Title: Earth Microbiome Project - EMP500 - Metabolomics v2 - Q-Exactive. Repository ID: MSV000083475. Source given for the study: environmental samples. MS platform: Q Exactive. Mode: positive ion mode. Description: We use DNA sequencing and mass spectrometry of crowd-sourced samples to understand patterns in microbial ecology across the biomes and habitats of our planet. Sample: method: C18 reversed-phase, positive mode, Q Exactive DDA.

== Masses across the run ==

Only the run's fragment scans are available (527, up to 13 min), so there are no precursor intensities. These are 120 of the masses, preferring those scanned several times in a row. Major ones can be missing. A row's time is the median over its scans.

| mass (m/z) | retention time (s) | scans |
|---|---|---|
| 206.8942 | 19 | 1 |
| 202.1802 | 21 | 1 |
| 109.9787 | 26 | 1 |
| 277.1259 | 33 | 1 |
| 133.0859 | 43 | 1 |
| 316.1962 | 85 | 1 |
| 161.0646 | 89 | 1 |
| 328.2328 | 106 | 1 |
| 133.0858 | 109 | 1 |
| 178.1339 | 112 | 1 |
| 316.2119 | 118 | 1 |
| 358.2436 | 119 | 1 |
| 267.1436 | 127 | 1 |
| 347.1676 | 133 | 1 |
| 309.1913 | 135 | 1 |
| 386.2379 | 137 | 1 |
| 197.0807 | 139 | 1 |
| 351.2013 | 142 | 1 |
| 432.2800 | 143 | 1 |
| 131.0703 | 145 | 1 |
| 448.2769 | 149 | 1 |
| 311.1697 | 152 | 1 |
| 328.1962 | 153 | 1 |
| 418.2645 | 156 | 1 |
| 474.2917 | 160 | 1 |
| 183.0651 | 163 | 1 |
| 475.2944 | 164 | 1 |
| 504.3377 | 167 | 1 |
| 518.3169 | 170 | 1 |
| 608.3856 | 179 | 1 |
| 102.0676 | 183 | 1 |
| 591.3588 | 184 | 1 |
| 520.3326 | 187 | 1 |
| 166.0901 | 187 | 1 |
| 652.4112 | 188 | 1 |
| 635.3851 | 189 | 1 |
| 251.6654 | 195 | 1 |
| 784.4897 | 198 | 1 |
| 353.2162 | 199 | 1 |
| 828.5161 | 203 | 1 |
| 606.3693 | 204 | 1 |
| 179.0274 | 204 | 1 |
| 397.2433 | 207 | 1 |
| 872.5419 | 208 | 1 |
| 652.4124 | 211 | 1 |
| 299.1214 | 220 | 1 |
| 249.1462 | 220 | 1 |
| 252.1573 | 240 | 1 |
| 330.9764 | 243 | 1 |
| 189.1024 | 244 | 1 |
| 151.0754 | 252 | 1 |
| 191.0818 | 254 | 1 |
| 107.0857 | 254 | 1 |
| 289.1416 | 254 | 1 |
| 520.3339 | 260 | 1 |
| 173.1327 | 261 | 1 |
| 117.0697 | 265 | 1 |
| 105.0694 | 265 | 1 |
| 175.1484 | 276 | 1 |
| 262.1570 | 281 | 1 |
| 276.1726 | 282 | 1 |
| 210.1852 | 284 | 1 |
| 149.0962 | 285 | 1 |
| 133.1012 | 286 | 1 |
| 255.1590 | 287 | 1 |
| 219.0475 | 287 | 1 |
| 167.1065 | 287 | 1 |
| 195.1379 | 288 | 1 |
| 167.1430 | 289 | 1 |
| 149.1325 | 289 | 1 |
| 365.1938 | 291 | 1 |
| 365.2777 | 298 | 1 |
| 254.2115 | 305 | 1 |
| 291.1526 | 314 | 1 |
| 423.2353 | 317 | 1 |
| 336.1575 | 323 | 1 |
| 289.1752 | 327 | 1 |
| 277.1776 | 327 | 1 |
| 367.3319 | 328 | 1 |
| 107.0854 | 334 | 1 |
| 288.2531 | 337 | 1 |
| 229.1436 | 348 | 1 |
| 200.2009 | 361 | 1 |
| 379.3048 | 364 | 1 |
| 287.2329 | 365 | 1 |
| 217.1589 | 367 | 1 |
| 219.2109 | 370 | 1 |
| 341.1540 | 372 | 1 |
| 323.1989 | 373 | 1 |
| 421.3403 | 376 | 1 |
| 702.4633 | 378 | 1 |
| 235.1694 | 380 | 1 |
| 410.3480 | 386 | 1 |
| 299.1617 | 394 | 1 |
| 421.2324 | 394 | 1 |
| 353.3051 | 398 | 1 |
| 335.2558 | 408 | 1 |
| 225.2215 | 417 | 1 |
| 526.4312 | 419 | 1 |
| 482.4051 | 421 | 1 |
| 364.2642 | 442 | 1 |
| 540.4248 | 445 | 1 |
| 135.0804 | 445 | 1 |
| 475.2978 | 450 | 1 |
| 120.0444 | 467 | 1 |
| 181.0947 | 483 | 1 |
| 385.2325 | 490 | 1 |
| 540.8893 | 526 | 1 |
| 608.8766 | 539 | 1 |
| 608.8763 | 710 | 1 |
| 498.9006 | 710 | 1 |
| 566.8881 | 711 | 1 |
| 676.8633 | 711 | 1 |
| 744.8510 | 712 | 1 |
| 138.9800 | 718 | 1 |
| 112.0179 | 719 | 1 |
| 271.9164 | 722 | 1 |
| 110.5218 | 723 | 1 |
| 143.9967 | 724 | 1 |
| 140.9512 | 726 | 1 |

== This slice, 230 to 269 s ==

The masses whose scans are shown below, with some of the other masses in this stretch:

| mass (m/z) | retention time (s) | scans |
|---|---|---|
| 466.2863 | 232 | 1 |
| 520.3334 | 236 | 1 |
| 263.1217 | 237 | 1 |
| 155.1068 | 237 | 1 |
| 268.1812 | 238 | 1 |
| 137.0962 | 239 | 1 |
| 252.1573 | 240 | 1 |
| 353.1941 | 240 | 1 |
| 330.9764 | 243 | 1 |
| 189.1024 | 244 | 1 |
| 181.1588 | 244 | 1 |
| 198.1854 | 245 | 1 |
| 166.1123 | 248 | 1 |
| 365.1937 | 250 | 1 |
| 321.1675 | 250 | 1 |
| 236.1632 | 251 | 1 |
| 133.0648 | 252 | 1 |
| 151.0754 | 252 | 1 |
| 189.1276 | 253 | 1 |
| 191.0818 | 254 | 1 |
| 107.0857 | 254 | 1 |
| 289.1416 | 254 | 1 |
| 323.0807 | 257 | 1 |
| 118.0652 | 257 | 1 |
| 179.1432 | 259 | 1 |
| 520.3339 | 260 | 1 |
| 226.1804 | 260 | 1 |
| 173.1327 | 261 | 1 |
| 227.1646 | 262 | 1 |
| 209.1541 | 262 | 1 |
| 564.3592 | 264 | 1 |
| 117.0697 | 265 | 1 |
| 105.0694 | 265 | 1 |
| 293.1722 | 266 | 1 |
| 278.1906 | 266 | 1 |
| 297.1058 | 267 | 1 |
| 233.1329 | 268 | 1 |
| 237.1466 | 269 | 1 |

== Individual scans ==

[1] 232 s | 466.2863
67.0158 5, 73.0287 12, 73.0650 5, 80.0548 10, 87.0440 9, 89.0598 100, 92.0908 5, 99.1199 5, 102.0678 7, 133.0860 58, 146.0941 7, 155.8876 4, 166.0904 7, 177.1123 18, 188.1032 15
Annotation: Small ions: 133.0860 C6H13O3+, 89.0598 C4H9O2+, 87.0440 C4H7O2+, 73.0287 C3H5O2+. Commonly read as 133.0860 (polyethylene glycol unit), 89.0598 (polyethylene glycol unit), though other structures fit. Formula: undetermined. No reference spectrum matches.

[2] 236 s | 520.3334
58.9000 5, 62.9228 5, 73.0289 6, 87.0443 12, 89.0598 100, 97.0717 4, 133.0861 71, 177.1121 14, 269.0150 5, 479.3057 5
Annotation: [M+NH4]+ of C22H46O12: undecaethylene glycol, OCCOCCOCCOCCOCCOCCOCCOCCOCCOCCOCCO. (p = 0.94).
Peak formulas, by exact mass:
- m/z 73.0289 C3H5O2+
- m/z 87.0443 C4H7O2+
- m/z 89.0598 C4H9O2+ (*CCOCCO)
- m/z 133.0861 C6H13O3+ (*CCOCCOCCO)
- m/z 177.1121 C8H17O4+ (*CCOCCOCCOCCO)
Structure candidates for C22H46O12 [M+NH4]+, most likely first:
- undecaethylene glycol, OCCOCCOCCOCCOCCOCCOCCOCCOCCOCCOCCO 94%
- none of these 6%

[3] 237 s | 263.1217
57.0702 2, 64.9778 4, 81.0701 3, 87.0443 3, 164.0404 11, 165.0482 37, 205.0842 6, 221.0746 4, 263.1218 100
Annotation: Small ions: 81.0701 C6H9+, 57.0702 C4H9+. Candidate ion formulas, none certain: C14H19N2OS+, score 0.45. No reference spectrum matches.

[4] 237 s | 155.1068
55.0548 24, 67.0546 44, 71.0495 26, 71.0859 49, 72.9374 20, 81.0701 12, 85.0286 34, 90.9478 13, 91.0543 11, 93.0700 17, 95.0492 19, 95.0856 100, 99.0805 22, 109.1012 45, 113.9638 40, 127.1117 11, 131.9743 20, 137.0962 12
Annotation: Composition C9H15O2+; not identified further. (p = 1.00).
Peak formulas, by exact mass:
- m/z 55.0548 C4H7+
- m/z 67.0546 C5H7+
- m/z 71.0495 C4H7O+
- m/z 71.0859 C5H11+
- m/z 81.0701 C6H9+
- m/z 85.0286 C4H5O2+
- m/z 91.0543 C7H7+
- m/z 93.0700 C7H9+
- m/z 95.0492 C6H7O+
- m/z 95.0856 C7H11+
- m/z 99.0805 C6H11O+
- m/z 109.1012 C8H13+
- m/z 127.1117 C8H15O+
- m/z 137.0962 C9H13O+
Structure candidates, most likely first:
- 5-pentyl-3H-furan-2-one, CCCCCC1=CCC(=O)O1 as [M+H]+ 10%
- 4-oxononanoic acid, CCCCCC(=O)CCC(=O)O as [M+H-H2O]+ 6%
- none of these 84%

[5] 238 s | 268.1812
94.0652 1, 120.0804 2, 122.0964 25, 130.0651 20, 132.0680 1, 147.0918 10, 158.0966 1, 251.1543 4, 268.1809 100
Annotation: Ion C17H22N3+, likely [M+H]+ of C17H21N3; structure open. (p = 0.98). Likely class: Benzene and substituted derivatives.
Peak formulas, by exact mass:
- m/z 94.0652 C6H8N+
- m/z 120.0804 C8H10N+
- m/z 122.0964 C8H12N+
- m/z 130.0651 C9H8N+
- m/z 147.0918 C9H11N2+
- m/z 251.1543 C17H19N2+
- m/z 268.1809 precursor

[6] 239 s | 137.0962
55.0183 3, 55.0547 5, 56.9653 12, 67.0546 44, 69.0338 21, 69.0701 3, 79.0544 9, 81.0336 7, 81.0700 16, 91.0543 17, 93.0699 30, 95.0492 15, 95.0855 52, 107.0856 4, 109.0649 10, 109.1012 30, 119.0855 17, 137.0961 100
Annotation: Composition C9H13O+; not identified further. (p = 1.00).
Peak formulas, by exact mass:
- m/z 55.0183 C3H3O+
- m/z 55.0547 C4H7+
- m/z 67.0546 C5H7+
- m/z 69.0338 C4H5O+
- m/z 69.0701 C5H9+
- m/z 79.0544 C6H7+
- m/z 81.0336 C5H5O+
- m/z 81.0700 C6H9+
- m/z 91.0543 C7H7+
- m/z 93.0699 C7H9+
- m/z 95.0492 C6H7O+
- m/z 95.0855 C7H11+
- m/z 107.0856 C8H11+
- m/z 109.0649 C7H9O+
- m/z 109.1012 C8H13+
- m/z 119.0855 C9H11+
- m/z 137.0961 precursor

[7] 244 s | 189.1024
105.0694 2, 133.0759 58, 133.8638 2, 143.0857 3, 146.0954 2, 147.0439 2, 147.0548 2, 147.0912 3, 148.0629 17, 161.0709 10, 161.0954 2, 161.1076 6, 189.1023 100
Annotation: Ion C11H13N2O+, likely [M+H]+ of C11H12N2O; structure open. (p = 0.73).
Peak formulas, by exact mass:
- m/z 133.0759 C8H9N2+
- m/z 147.0912 C9H11N2+
- m/z 148.0629 C8H8N2O+•
- m/z 161.0709 C9H9N2O+
- m/z 161.1076 C10H13N2+
- m/z 189.1023 precursor
Structure candidates for C11H12N2O [M+H]+, most likely first:
- 1-methyl-3-prop-2-enylbenzimidazol-2-one, C=CCn1c(=O)n(C)c2ccccc21 10%
- none of these 90%

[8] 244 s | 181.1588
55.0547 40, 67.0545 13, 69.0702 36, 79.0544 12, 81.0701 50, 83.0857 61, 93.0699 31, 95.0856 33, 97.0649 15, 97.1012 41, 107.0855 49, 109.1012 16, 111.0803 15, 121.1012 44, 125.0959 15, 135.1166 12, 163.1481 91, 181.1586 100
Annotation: Composition C12H21O+; not identified further. (p = 1.00).
Peak formulas, by exact mass:
- m/z 55.0547 C4H7+
- m/z 67.0545 C5H7+
- m/z 69.0702 C5H9+
- m/z 79.0544 C6H7+
- m/z 81.0701 C6H9+
- m/z 83.0857 C6H11+
- m/z 93.0699 C7H9+
- m/z 95.0856 C7H11+
- m/z 97.0649 C6H9O+
- m/z 97.1012 C7H13+
- m/z 107.0855 C8H11+
- m/z 109.1012 C8H13+
- m/z 111.0803 C7H11O+
- m/z 121.1012 C9H13+
- m/z 125.0959 C8H13O+
- m/z 135.1166 C10H15+
- m/z 163.1481 C12H19+
- m/z 181.1586 precursor

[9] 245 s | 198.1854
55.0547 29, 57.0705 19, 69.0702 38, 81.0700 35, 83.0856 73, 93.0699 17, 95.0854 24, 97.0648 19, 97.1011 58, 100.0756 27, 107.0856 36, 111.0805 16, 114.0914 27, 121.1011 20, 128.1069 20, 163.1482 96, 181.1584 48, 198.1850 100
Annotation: Composition C12H24NO+; not identified further. (p = 1.00).
Peak formulas, by exact mass:
- m/z 55.0547 C4H7+
- m/z 57.0705 C4H9+
- m/z 69.0702 C5H9+
- m/z 81.0700 C6H9+
- m/z 83.0856 C6H11+
- m/z 93.0699 C7H9+
- m/z 95.0854 C7H11+
- m/z 97.0648 C6H9O+
- m/z 97.1011 C7H13+
- m/z 100.0756 C5H10NO+
- m/z 107.0856 C8H11+
- m/z 111.0805 C7H11O+
- m/z 114.0914 C6H12NO+
- m/z 121.1011 C9H13+
- m/z 128.1069 C7H14NO+
- m/z 163.1482 C12H19+
- m/z 181.1584 C12H21O+
- m/z 198.1850 precursor
Structure candidates for C12H25NO2 [M+H-H2O]+, most likely first:
- 3-hydroxydodecanamide, CCCCCCCCCC(O)CC(N)=O 7%
- CCCCCCC(O)CCCCC(N)=O (in silico) 3%
- none of these 90%

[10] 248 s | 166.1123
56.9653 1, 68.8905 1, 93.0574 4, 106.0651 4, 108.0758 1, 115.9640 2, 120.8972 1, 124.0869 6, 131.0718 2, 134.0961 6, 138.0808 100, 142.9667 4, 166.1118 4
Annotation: Precursor loses C2H4 to 138.0808. Formula: undetermined. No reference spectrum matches.

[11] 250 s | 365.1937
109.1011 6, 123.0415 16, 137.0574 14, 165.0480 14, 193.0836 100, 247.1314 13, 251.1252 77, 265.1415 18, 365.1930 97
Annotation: Ion C18H30NaO6+, likely [M+Na]+ of C18H30O6; structure open. (p = 0.98).
Peak formulas, by exact mass:
- m/z 109.1011 C8H13+
- m/z 123.0415 C5H8NaO2+
- m/z 137.0574 C6H10NaO2+
- m/z 193.0836 C9H14NaO3+
- m/z 247.1314 C13H20NaO3+
- m/z 251.1252 C12H20NaO4+
- m/z 265.1415 C13H22NaO4+
- m/z 365.1930 precursor

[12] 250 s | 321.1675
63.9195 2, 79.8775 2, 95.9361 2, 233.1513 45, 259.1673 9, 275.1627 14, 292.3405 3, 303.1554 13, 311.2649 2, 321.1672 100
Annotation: Ion C16H26NaO5+, likely [M+Na]+ of C16H26O5; structure open. (p = 0.98).
Peak formulas, by exact mass:
- m/z 233.1513 C13H22NaO2+
- m/z 259.1673 C15H24NaO2+
- m/z 275.1627 C15H24NaO3+
- m/z 321.1672 precursor
Structure candidates for C16H26O5 [M+Na]+, most likely first:
- CC1CCC2(C)C(C)C(O)OC3OC4(C)CCC1C32OO4 20%
- CC1CCC2C(C)C(O)OC3OC4(C)CCC1C32COO4 5%
- CC1CCC2C(C)C(O)OC3OC4(C)CCCC1C32OO4 5%
- none of these 70%

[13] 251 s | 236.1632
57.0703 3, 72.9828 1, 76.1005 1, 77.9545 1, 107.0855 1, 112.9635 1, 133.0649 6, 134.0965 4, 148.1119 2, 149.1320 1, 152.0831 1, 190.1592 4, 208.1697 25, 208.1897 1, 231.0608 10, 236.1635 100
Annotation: Ion C14H22NO2+, likely [M+H]+ of C14H21NO2; structure open. (p = 0.84).
Peak formulas, by exact mass:
- m/z 57.0703 C4H9+
- m/z 107.0855 C8H11+
- m/z 133.0649 C9H9O+
- m/z 134.0965 C9H12N+
- m/z 148.1119 C10H14N+
- m/z 190.1592 C13H20N+
- m/z 208.1697 C13H22NO+
- m/z 236.1635 precursor
Structure candidates for C14H21NO2 [M+H]+, most likely first:
- 5-octylpyridine-2-carboxylic acid, CCCCCCCCc1ccc(C(=O)O)nc1 21%
- none of these 79%

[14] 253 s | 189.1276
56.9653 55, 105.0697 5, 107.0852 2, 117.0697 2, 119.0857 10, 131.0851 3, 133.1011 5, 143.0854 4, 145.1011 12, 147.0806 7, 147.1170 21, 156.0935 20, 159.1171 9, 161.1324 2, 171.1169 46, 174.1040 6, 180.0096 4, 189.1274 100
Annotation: Composition C13H17O+; not identified further. (p = 1.00).
Peak formulas, by exact mass:
- m/z 105.0697 C8H9+
- m/z 119.0857 C9H11+
- m/z 131.0851 C10H11+
- m/z 133.1011 C10H13+
- m/z 143.0854 C11H11+
- m/z 145.1011 C11H13+
- m/z 147.0806 C10H11O+
- m/z 147.1170 C11H15+
- m/z 156.0935 C12H12+•
- m/z 159.1171 C12H15+
- m/z 171.1169 C13H15+
- m/z 174.1040 C12H14O+•
- m/z 189.1274 precursor

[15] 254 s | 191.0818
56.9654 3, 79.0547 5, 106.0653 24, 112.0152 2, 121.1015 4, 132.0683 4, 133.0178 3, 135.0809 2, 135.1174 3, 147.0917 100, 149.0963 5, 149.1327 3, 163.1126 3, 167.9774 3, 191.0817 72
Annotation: Ion C10H11N2O2+, likely [M+H]+ of C10H10N2O2; structure open. (p = 0.97).
Peak formulas, by exact mass:
- m/z 79.0547 C6H7+
- m/z 106.0653 C7H8N+
- m/z 147.0917 C9H11N2+
- m/z 191.0817 precursor
Structure candidates for C10H10N2O2 [M+H]+, most likely first:
- 2,7-dimethyl-3H-benzimidazole-5-carboxylic acid, Cc1nc2c(C)cc(C(=O)O)cc2[nH]1 11%
- 1,6-dimethylpyrrolo[2,3-b]pyridine-3-carboxylic acid, Cc1ccc2c(C(=O)O)cn(C)c2n1 6%
- 1,2-dimethylbenzimidazole-5-carboxylic acid, Cc1nc2cc(C(=O)O)ccc2n1C 3%
- none of these 80%

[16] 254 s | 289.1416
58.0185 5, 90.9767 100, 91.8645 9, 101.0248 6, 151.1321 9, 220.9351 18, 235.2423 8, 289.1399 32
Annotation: Tentative composition C15H22NaO4+. This scan alone may not settle the call. Much of the strong signal is not assigned to this ion.

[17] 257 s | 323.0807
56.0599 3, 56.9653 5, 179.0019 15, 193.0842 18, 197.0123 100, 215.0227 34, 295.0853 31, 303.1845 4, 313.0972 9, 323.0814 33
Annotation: Likely metal adduct ion. (p = 0.71)

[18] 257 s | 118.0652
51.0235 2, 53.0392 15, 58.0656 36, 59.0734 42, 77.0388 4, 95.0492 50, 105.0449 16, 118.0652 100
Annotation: Composition C8H8N+; not identified further.

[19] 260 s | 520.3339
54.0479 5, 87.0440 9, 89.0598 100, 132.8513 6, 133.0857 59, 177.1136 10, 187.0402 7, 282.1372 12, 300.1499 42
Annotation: [M+NH4]+ of C22H46O12: undecaethylene glycol, OCCOCCOCCOCCOCCOCCOCCOCCOCCOCCOCCO. (p = 0.92). Likely class: Organooxygen compounds.
Peak formulas, by exact mass:
- m/z 87.0440 C4H7O2+
- m/z 89.0598 C4H9O2+ (*CCOCCO)
- m/z 133.0857 C6H13O3+ (*CCOCCOCCO)
Structure candidates for C22H46O12 [M+NH4]+, most likely first:
- undecaethylene glycol, OCCOCCOCCOCCOCCOCCOCCOCCOCCOCCOCCO 92%
- none of these 8%

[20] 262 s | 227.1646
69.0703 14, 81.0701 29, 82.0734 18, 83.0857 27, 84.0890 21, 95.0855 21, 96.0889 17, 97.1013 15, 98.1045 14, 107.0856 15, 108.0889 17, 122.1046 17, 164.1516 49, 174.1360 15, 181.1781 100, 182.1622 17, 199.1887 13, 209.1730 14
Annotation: Ion C13H23O3+, likely [M+H]+ of C13H22O3; structure open. Much of the strong signal is not assigned to this ion.

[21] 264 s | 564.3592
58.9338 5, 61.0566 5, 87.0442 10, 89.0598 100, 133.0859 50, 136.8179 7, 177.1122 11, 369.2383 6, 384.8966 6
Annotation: [M+NH4]+ of C24H50O13: dodecaethylene glycol, OCCOCCOCCOCCOCCOCCOCCOCCOCCOCCOCCOCCO. (p = 0.95). Likely class: Organooxygen compounds.
Peak formulas, by exact mass:
- m/z 87.0442 C4H7O2+
- m/z 89.0598 C4H9O2+ (*CCOCCO)
- m/z 133.0859 C6H13O3+ (*CCOCCOCCO)
- m/z 177.1122 C8H17O4+ (*CCOCCOCCOCCO)
Structure candidates for C24H50O13 [M+NH4]+, most likely first:
- dodecaethylene glycol, OCCOCCOCCOCCOCCOCCOCCOCCOCCOCCOCCOCCO 95%
- none of these 5%

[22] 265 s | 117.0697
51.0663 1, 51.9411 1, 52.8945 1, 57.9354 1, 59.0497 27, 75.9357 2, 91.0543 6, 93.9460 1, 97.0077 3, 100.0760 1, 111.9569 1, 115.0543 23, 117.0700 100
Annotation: Composition C9H9+; not identified further. This scan alone may not settle the call.

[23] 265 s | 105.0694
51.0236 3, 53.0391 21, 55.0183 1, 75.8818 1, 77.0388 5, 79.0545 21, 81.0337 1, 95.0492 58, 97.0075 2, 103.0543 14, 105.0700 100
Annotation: Composition C8H9+; not identified further.

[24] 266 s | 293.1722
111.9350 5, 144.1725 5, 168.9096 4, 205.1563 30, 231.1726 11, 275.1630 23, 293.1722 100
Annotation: Ion C15H26NaO4+, likely [M+Na]+ of C15H26O4; structure open. (p = 0.82).
Peak formulas, by exact mass:
- m/z 205.1563 C12H22NaO+
- m/z 231.1726 C14H24NaO+
- m/z 293.1722 precursor

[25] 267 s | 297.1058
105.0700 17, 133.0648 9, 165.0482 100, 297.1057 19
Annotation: Tentative composition C17H17N2OS+. (p = 0.89).
Peak formulas, by exact mass:
- m/z 105.0700 C8H9+
- m/z 133.0648 C9H9O+
- m/z 165.0482 C8H9N2S+
- m/z 297.1057 precursor

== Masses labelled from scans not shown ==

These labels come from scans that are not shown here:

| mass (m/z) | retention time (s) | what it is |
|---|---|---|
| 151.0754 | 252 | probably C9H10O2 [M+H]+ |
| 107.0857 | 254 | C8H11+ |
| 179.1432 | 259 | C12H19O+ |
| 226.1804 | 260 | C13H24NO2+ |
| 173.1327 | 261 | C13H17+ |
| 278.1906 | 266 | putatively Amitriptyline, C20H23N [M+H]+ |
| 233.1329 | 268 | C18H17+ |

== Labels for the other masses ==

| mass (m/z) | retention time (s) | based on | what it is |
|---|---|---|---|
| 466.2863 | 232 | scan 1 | unlabelled |
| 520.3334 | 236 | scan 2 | undecaethylene glycol, C22H46O12 [M+NH4]+, usually a lab contaminant |
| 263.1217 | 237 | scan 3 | unlabelled |
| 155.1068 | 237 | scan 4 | C9H15O2+ |
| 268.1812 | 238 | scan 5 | probably C17H21N3 [M+H]+ |
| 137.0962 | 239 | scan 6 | C9H13O+ |
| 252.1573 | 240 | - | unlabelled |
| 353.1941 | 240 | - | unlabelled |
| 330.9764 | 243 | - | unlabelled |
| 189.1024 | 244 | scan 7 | probably C11H12N2O [M+H]+ |
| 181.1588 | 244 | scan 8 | C12H21O+ |
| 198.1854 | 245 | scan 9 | C12H24NO+ |
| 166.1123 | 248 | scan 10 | unlabelled |
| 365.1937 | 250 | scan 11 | probably C18H30O6 [M+Na]+ |
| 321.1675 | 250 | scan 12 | probably C16H26O5 [M+Na]+ |
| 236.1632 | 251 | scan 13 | probably C14H21NO2 [M+H]+ |
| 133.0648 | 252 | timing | probably [M+H-H2O]+ of the molecule that gives 151.0754 (C9H10O2) |
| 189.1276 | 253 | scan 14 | C13H17O+ |
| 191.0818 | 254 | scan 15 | probably C10H10N2O2 [M+H]+ |
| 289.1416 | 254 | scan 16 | tentatively C15H22NaO4+ (the spectrum may be mixed) |
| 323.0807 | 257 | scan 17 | probably a metal adduct ion |
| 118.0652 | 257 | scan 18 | probably C8H8N+ |
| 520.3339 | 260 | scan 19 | undecaethylene glycol, C22H46O12 [M+NH4]+, usually a lab contaminant |
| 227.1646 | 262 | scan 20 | probably C13H22O3 [M+H]+ (the spectrum may be mixed) |
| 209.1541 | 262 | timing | probably [M+H-H2O]+ of the molecule that gives 227.1646 (C13H22O3) |
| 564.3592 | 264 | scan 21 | dodecaethylene glycol, C24H50O13 [M+NH4]+, usually a lab contaminant |
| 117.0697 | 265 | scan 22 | probably C9H9+ |
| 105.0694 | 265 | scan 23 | probably C8H9+ |
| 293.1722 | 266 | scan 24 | probably C15H26O4 [M+Na]+ |
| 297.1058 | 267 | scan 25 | tentatively C17H17N2OS+ |
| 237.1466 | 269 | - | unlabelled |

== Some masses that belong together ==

- At 252 s, 2 masses probably come from one molecule, C9H10O2: 151.0754 [M+H]+ and 133.0648 [M+H-H2O]+.
- At 262 s, 2 masses probably come from one molecule, C13H22O3: 227.1646 [M+H]+ and 209.1541 [M+H-H2O]+.